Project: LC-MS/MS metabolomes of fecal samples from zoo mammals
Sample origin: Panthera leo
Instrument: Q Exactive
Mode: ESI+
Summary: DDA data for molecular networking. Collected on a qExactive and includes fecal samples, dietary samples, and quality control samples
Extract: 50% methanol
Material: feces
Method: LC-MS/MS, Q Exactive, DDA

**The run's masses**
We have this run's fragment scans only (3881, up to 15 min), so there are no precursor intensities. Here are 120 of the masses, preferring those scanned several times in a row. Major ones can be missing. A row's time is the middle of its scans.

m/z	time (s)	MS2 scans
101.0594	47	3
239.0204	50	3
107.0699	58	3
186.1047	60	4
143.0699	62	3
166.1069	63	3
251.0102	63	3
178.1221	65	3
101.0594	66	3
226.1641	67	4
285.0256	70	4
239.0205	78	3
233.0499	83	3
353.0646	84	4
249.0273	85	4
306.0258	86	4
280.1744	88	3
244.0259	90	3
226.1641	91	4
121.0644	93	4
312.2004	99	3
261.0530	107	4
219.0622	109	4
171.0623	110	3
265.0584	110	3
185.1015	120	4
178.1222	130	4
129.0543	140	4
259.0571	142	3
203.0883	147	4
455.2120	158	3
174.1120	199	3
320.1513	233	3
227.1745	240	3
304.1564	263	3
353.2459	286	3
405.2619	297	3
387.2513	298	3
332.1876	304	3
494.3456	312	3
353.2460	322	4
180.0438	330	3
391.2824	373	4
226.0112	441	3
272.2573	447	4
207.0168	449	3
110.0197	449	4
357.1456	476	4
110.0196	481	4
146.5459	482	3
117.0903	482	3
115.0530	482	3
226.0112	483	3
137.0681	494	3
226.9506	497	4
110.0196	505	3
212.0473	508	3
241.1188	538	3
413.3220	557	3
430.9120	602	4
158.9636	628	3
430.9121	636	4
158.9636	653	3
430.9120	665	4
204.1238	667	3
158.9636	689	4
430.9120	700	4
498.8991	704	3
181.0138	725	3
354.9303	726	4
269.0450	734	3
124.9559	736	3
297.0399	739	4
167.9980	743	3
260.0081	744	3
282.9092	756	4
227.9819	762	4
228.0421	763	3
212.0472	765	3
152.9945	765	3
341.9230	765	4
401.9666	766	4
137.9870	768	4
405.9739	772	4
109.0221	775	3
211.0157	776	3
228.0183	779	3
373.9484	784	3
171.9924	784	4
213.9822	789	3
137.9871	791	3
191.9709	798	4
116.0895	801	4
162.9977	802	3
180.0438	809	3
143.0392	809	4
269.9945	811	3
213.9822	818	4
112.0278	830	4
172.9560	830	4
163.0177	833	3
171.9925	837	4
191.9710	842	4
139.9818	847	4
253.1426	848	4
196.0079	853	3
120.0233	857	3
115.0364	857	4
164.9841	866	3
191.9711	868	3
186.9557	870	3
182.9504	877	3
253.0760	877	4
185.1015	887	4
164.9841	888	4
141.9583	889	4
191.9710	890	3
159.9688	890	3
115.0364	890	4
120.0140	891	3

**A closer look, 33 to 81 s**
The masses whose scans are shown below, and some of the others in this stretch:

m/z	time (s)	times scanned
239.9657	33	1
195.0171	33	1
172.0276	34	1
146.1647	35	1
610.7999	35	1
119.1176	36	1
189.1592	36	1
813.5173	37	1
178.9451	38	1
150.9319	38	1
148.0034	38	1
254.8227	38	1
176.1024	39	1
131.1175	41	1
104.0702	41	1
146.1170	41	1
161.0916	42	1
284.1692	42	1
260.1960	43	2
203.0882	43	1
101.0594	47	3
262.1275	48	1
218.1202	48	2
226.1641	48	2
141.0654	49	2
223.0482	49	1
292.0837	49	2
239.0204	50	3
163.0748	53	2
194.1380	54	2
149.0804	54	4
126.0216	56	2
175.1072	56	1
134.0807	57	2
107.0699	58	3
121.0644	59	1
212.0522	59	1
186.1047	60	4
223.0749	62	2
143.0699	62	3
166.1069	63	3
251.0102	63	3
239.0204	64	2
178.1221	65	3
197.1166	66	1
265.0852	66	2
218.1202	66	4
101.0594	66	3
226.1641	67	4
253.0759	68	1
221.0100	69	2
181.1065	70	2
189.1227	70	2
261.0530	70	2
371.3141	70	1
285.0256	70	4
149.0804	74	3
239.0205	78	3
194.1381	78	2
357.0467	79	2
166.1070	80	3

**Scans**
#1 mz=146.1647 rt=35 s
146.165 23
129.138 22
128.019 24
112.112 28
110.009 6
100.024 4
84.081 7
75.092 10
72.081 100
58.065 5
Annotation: Putatively spermidine (C7H19N3, [M+H]+): NCCCCNCCCN Stereochemistry is not determined.
Peak assignments: 58.065 = C3H8N+; 72.081 = C4H10N+ from *CCCCN; 75.092 = C3H11N2+; 129.138 = C7H17N2+; 146.165 = precursor

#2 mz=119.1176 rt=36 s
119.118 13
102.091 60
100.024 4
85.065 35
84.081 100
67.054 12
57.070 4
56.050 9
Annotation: Ion C5H15N2O+, likely [M+H]+ of C5H14N2O; structure open.
Peak assignments: 56.050 = C3H6N+; 84.081 = C5H10N+; 102.091 = C5H12NO+; 119.118 = precursor
Structure candidates for C5H14N2O [M+H]+, most likely first: 3-Hydroxycadaverine, NCCC(O)CCN (0.10); 1,4-diaminopentan-3-ol, CC(N)C(O)CCN (0.04); not listed (0.86)

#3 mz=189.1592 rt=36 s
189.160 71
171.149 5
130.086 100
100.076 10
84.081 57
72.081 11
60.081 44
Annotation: Composition C9H21N2O2+; not identified further. Class: Carboxylic acids and derivatives.
Peak assignments: 60.081 = C3H10N+; 72.081 = C4H10N+; 84.081 = C5H10N+; 100.076 = C5H10NO+; 130.086 = C6H12NO2+; 171.149 = C9H19N2O+; 189.160 = precursor

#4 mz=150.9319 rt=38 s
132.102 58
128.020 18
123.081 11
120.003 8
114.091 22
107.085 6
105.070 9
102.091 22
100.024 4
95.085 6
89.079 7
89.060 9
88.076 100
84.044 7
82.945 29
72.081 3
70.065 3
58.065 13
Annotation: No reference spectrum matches. Formula: undetermined.

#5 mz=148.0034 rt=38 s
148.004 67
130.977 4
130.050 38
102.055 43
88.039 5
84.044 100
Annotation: Composition C2H7NNaO3S+; not identified further. This ion alone may not settle the call. Some main peaks are unassigned, so the spectrum may be mixed.

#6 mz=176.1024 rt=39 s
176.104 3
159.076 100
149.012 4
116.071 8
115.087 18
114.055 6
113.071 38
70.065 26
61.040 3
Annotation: Putatively Citrulline (C6H13N3O3, [M+H]+): C(=O)(O)C(N)CCCNC(N)=O.
Peak assignments: 70.065 = C4H8N+; 113.071 = C5H9N2O+; 114.055 = C5H8NO2+; 115.087 = C5H11N2O+; 116.071 = C5H10NO2+ from *CCCC(N)C(=O)O; 159.076 = C6H11N2O3+; 176.104 = precursor

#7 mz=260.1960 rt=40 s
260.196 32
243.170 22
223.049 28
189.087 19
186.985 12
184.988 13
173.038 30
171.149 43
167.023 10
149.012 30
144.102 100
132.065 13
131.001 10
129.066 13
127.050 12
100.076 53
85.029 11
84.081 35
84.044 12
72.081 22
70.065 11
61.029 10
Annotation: Tentative composition C12H26N3O3+.
Peak assignments: 61.029 = C2H5O2+; 70.065 = C4H8N+; 72.081 = C4H10N+; 84.044 = C4H6NO+; 84.081 = C5H10N+; 85.029 = C4H5O2+; 100.076 = C5H10NO+; 127.050 = C5H7N2O2+; 129.066 = C5H9N2O2+; 132.065 = C5H10NO3+; 144.102 = C7H14NO2+; 171.149 = C9H19N2O+; 243.170 = C12H23N2O3+; 260.196 = precursor

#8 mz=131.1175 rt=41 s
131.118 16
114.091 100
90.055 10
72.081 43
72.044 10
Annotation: Composition C6H15N2O+; not identified further. Class: Carboximidic acids and derivatives.
Peak assignments: 72.044 = C3H6NO+; 72.081 = C4H10N+; 114.091 = C6H12NO+; 131.118 = precursor

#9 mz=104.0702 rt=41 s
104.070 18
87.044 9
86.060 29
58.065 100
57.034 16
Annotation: Tentatively 3-aminoisobutanoic acid, CC(CN)C(=O)O (C4H9NO2, [M+H]+).
Peak assignments: 57.034 = C3H5O+; 58.065 = C3H8N+; 86.060 = C4H8NO+; 87.044 = C4H7O2+; 104.070 = precursor
Structure candidates for C4H9NO2 [M+H]+, most likely first: 3-aminoisobutanoic acid, CC(CN)C(=O)O (0.70); not listed (0.30)

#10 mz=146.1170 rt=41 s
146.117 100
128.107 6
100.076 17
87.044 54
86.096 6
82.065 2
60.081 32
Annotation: Composition C7H16NO2+; not identified further.
Peak assignments: 60.081 = C3H10N+; 86.096 = C5H12N+; 87.044 = C4H7O2+; 100.076 = C5H10NO+; 128.107 = C7H14NO+; 146.117 = precursor

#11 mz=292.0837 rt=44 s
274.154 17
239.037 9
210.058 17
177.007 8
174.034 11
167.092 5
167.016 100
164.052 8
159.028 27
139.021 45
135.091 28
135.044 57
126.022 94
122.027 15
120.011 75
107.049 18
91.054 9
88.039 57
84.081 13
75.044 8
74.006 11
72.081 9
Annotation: Tentatively Hawkinsin, NC(CSC1CC(O)C=CC1(O)CC(=O)O)C(=O)O (C11H17NO6S, [M+H]+). Class: Carboxylic acids and derivatives.
Peak assignments: 72.081 = C4H10N+; 74.006 = C2H4NS+; 75.044 = C3H7O2+; 84.081 = C5H10N+; 88.039 = C3H6NO2+; 91.054 = C7H7+; 107.049 = C7H7O+; 120.011 = C3H6NO2S+; 122.027 = C3H8NO2S+; 126.022 = C2H8NO3S+; 135.044 = C8H7O2+; 139.021 = C7H7OS+; 159.028 = C6H7O5+; 164.052 = C9H10NS+; 167.016 = C8H7O2S+; 167.092 = C6H15O5+; 210.058 = C10H12NO2S+; 239.037 = C11H11O4S+
Structure candidates for C11H17NO6S [M+H]+, most likely first: Hawkinsin, NC(CSC1CC(O)C=CC1(O)CC(=O)O)C(=O)O (0.56); not listed (0.44)

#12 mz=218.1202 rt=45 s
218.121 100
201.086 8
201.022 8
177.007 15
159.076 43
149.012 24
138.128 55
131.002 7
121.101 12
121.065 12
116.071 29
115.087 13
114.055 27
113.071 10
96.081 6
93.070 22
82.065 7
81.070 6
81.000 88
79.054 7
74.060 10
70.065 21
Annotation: Ion C10H20NO2S+, likely [M+H]+ of C10H19NO2S; structure open.
Peak assignments: 70.065 = C4H8N+; 74.060 = C3H8NO+; 79.054 = C6H7+; 81.000 = CH5O2S+; 81.070 = C6H9+; 82.065 = C5H8N+; 93.070 = C7H9+; 96.081 = C6H10N+; 114.055 = C5H8NO2+; 116.071 = C5H10NO2+; 121.065 = C8H9O+; 121.101 = C9H13+; 138.128 = C9H16N+; 218.121 = precursor
Structure candidates for C10H19NO2S [M+H]+, most likely first: 9-methylsulfonylnonanenitrile, CS(=O)(=O)CCCCCCCCC#N (0.46); not listed (0.54)

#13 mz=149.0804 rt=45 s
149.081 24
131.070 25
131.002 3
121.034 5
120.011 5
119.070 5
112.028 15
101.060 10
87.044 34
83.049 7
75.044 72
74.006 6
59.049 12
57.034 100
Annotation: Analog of Ethylene glycol diglycidyl ether (C(COCC1CO1)OCC1CO1); mass difference -26.0157, -C2H2. So [M+H]+ of C6H12O4. The scaffold is a hypothesis.
Peak assignments: 57.034 = C3H5O+; 59.049 = C3H7O+; 75.044 = C3H7O2+; 83.049 = C5H7O+; 87.044 = C4H7O2+; 101.060 = C5H9O2+; 119.070 = C5H11O3+; 131.070 = C6H11O3+; 149.081 = precursor

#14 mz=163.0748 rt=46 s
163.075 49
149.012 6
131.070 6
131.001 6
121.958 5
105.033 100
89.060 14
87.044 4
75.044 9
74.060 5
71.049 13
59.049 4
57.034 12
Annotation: Composition C10H11O2+; not identified further.
Peak assignments: 57.034 = C3H5O+; 59.049 = C3H7O+; 71.049 = C4H7O+; 75.044 = C3H7O2+; 105.033 = C7H5O+; 163.075 = precursor
Structure candidates for C10H10O2 [M+H]+, most likely first: Benzoylacetone, CC(=O)CC(=O)c1ccccc1 (0.35); Allyl benzoate, C=CCOC(=O)c1ccccc1 (0.15); not listed (0.50)

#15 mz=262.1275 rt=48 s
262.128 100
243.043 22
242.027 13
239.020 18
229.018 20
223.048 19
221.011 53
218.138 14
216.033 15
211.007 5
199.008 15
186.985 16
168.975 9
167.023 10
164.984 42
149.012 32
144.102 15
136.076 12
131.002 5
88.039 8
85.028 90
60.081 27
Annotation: Fragments are those of a acylcarnitine. Mass fits CAR 4:1;O2, C11H19NO6, as [M+H]+. Only the carbons, unsaturation and extra oxygens of the chain are known.
Peak assignments: 60.081 = C3H10N+; 85.028 = C4H5O2+; 88.039 = C3H6NO2+; 136.076 = C8H10NO+; 144.102 = C7H14NO2+; 218.138 = C10H20NO4+; 262.128 = precursor

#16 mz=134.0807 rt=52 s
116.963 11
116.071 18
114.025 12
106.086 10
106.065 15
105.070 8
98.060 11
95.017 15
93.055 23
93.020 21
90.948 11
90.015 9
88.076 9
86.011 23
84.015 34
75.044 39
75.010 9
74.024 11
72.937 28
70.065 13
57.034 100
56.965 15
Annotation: Composition C5H12NO3+; not identified further.
Peak assignments: 57.034 = C3H5O+; 70.065 = C4H8N+; 74.024 = C2H4NO2+; 75.044 = C3H7O2+; 88.076 = C4H10NO+; 93.055 = C3H9O3+; 98.060 = C5H8NO+; 106.086 = C4H12NO2+; 116.071 = C5H10NO2+

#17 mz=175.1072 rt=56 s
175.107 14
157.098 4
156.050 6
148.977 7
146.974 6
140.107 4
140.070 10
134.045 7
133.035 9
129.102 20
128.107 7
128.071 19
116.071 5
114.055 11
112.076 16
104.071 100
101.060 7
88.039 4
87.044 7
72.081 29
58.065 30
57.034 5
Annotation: Ion C7H15N2O3+, likely [M+H]+ of C7H14N2O3; structure open.
Peak assignments: 57.034 = C3H5O+; 58.065 = C3H8N+; 72.081 = C4H10N+; 87.044 = C4H7O2+; 88.039 = C3H6NO2+; 101.060 = C5H9O2+; 104.071 = C4H10NO2+; 112.076 = C6H10NO+; 114.055 = C5H8NO2+; 116.071 = C5H10NO2+; 128.071 = C6H10NO2+; 129.102 = C6H13N2O+; 140.070 = C7H10NO2+; 157.098 = C7H13N2O2+; 175.107 = precursor

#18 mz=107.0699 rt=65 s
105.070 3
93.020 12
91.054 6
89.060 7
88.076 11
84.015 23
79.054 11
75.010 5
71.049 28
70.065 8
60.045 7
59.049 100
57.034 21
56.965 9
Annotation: Ion C4H11O3+, likely [M+H]+ of C4H10O3; structure open. Class: Organooxygen compounds.
Peak assignments: 57.034 = C3H5O+; 59.049 = C3H7O+; 71.049 = C4H7O+; 89.060 = C4H9O2+
Structure candidates for C4H10O3 [M+H]+, most likely first: 1-Deoxy-threitol, CC(O)C(O)CO (0.44); 1,2,4-Butanetriol, OCCC(O)CO (0.07); 2-(hydroxymethyl)propane-1,3-diol, OCC(CO)CO (0.03); not listed (0.46)

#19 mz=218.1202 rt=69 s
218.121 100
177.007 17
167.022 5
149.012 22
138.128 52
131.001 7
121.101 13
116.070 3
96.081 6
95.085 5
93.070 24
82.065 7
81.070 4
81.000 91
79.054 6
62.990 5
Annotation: Ion C10H20NO2S+, likely [M+H]+ of C10H19NO2S; structure open.
Peak assignments: 62.990 = CH3OS+; 79.054 = C6H7+; 81.000 = CH5O2S+; 81.070 = C6H9+; 82.065 = C5H8N+; 93.070 = C7H9+; 95.085 = C7H11+; 96.081 = C6H10N+; 121.101 = C9H13+; 138.128 = C9H16N+; 218.121 = precursor
Structure candidates for C10H19NO2S [M+H]+, most likely first: 9-methylsulfonylnonanenitrile, CS(=O)(=O)CCCCCCCCC#N (0.46); not listed (0.54)

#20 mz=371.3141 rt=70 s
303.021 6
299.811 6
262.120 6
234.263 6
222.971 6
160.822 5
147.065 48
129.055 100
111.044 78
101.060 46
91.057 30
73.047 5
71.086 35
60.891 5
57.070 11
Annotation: Tentative: Di(2-ethylhexyl) adipate (C22H42O4, [M+H]+), CCCCC(CC)COC(=O)CCCCC(=O)OCC(CC)CCCC, or a close isomer.
Peak assignments: 57.070 = C4H9+; 71.086 = C5H11+; 101.060 = C5H9O2+; 111.044 = C6H7O2+; 129.055 = C6H9O3+; 147.065 = C6H11O4+

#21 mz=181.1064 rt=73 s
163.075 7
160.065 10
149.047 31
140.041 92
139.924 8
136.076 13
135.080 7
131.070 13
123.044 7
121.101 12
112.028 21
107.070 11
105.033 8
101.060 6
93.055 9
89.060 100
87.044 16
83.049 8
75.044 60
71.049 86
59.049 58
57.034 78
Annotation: Ion C7H17O5+, likely [M+H]+ of C7H16O5; structure open.
Peak assignments: 57.034 = C3H5O+; 59.049 = C3H7O+; 71.049 = C4H7O+; 75.044 = C3H7O2+; 83.049 = C5H7O+; 87.044 = C4H7O2+; 89.060 = C4H9O2+; 93.055 = C3H9O3+; 101.060 = C5H9O2+; 107.070 = C4H11O3+; 131.070 = C6H11O3+
Structure candidates for C7H16O5 [M+H]+, most likely first: 3-(2-hydroxy-3-methoxypropoxy)propane-1,2-diol, COCC(O)COCC(O)CO (0.12); 3-[(2S)-3-hydroxy-2-methoxypropoxy]propane-1,2-diol, COC(CO)COCC(O)CO (0.08); COCC(CO)OC(CO)CO (in silico) (0.03); not listed (0.77)

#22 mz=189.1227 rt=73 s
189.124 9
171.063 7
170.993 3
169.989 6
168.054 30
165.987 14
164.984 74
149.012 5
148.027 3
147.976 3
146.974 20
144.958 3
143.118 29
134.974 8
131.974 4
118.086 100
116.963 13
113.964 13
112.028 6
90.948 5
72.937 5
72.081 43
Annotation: Ion C8H17N2O3+, likely [M+H]+ of C8H16N2O3; structure open. Class: Carboxylic acids and derivatives.
Peak assignments: 72.081 = C4H10N+; 118.086 = C5H12NO2+; 143.118 = C7H15N2O+; 189.124 = precursor

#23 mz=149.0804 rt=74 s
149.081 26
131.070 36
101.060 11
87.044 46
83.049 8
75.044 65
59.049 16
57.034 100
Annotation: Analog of Ethylene glycol diglycidyl ether (C(COCC1CO1)OCC1CO1); mass difference -26.0157, -C2H2. Formula C6H12O4, [M+H]+. Reads as C2H2 fewer. The formula is firmer than the structure.
Peak assignments: 57.034 = C3H5O+; 59.049 = C3H7O+; 75.044 = C3H7O2+; 83.049 = C5H7O+; 87.044 = C4H7O2+; 101.060 = C5H9O2+; 131.070 = C6H11O3+; 149.081 = precursor

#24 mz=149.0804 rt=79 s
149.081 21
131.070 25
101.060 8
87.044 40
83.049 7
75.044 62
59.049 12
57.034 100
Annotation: Level 3: related to the [M+H]+ ion of Ethylene glycol diglycidyl ether, C(COCC1CO1)OCC1CO1, with -C2H2 (-26.0157 Da). Formula C6H12O4, [M+H]+. Probably C2H2 fewer; the site is not known. The link is tentative.
Peak assignments: 57.034 = C3H5O+; 59.049 = C3H7O+; 75.044 = C3H7O2+; 83.049 = C5H7O+; 87.044 = C4H7O2+; 101.060 = C5H9O2+; 131.070 = C6H11O3+; 149.081 = precursor

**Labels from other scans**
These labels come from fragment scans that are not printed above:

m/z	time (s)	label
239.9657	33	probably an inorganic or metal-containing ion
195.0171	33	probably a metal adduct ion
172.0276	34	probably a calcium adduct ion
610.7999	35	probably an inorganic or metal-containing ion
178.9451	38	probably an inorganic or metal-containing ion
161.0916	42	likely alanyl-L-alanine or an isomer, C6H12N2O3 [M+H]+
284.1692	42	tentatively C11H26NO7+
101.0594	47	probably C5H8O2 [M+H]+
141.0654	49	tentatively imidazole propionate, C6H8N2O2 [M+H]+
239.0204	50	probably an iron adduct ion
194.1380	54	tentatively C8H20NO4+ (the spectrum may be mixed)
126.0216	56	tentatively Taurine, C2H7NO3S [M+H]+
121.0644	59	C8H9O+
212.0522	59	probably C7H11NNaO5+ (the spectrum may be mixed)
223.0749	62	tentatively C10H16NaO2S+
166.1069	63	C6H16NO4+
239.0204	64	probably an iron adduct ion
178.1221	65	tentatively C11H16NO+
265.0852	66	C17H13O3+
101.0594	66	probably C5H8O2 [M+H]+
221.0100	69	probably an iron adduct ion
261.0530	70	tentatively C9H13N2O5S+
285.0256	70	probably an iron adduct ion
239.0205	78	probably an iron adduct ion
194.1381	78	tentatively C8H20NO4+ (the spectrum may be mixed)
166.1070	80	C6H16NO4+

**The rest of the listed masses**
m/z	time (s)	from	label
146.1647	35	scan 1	putatively spermidine, C7H19N3 [M+H]+
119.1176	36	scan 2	probably C5H14N2O [M+H]+
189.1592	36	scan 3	C9H21N2O2+
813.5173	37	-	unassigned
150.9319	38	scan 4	unassigned
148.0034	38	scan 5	probably C2H7NNaO3S+ (the spectrum may be mixed)
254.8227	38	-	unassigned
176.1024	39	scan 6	putatively Citrulline, C6H13N3O3 [M+H]+
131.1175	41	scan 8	C6H15N2O+
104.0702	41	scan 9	tentatively 3-aminoisobutanoic acid, C4H9NO2 [M+H]+
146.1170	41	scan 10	C7H16NO2+
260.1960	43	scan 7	tentatively C12H26N3O3+
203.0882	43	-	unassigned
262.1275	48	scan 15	CAR 4:1;O2, C11H19NO6 [M+H]+
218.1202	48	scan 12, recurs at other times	probably C10H19NO2S [M+H]+ (perhaps background, or a peak's tail)
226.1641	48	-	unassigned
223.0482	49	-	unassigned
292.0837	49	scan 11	tentatively Hawkinsin, C11H17NO6S [M+H]+
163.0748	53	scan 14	C10H11O2+
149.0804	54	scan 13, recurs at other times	probably C6H12O4 [M+H]+ (perhaps background, or a peak's tail)
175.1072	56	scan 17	probably C7H14N2O3 [M+H]+
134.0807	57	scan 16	C5H12NO3+
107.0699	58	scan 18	probably C4H10O3 [M+H]+
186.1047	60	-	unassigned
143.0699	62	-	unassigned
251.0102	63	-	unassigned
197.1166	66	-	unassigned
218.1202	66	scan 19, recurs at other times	probably C10H19NO2S [M+H]+ (perhaps background, or a peak's tail)
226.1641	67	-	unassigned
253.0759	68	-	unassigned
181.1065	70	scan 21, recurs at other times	probably C7H16O5 [M+H]+ (perhaps background, or a peak's tail)
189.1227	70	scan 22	probably C8H16N2O3 [M+H]+
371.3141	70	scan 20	tentatively Di(2-ethylhexyl) adipate or an isomer, C22H42O4 [M+H]+, usually a lab contaminant
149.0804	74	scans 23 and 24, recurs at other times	probably C6H12O4 [M+H]+ (perhaps background, or a peak's tail)
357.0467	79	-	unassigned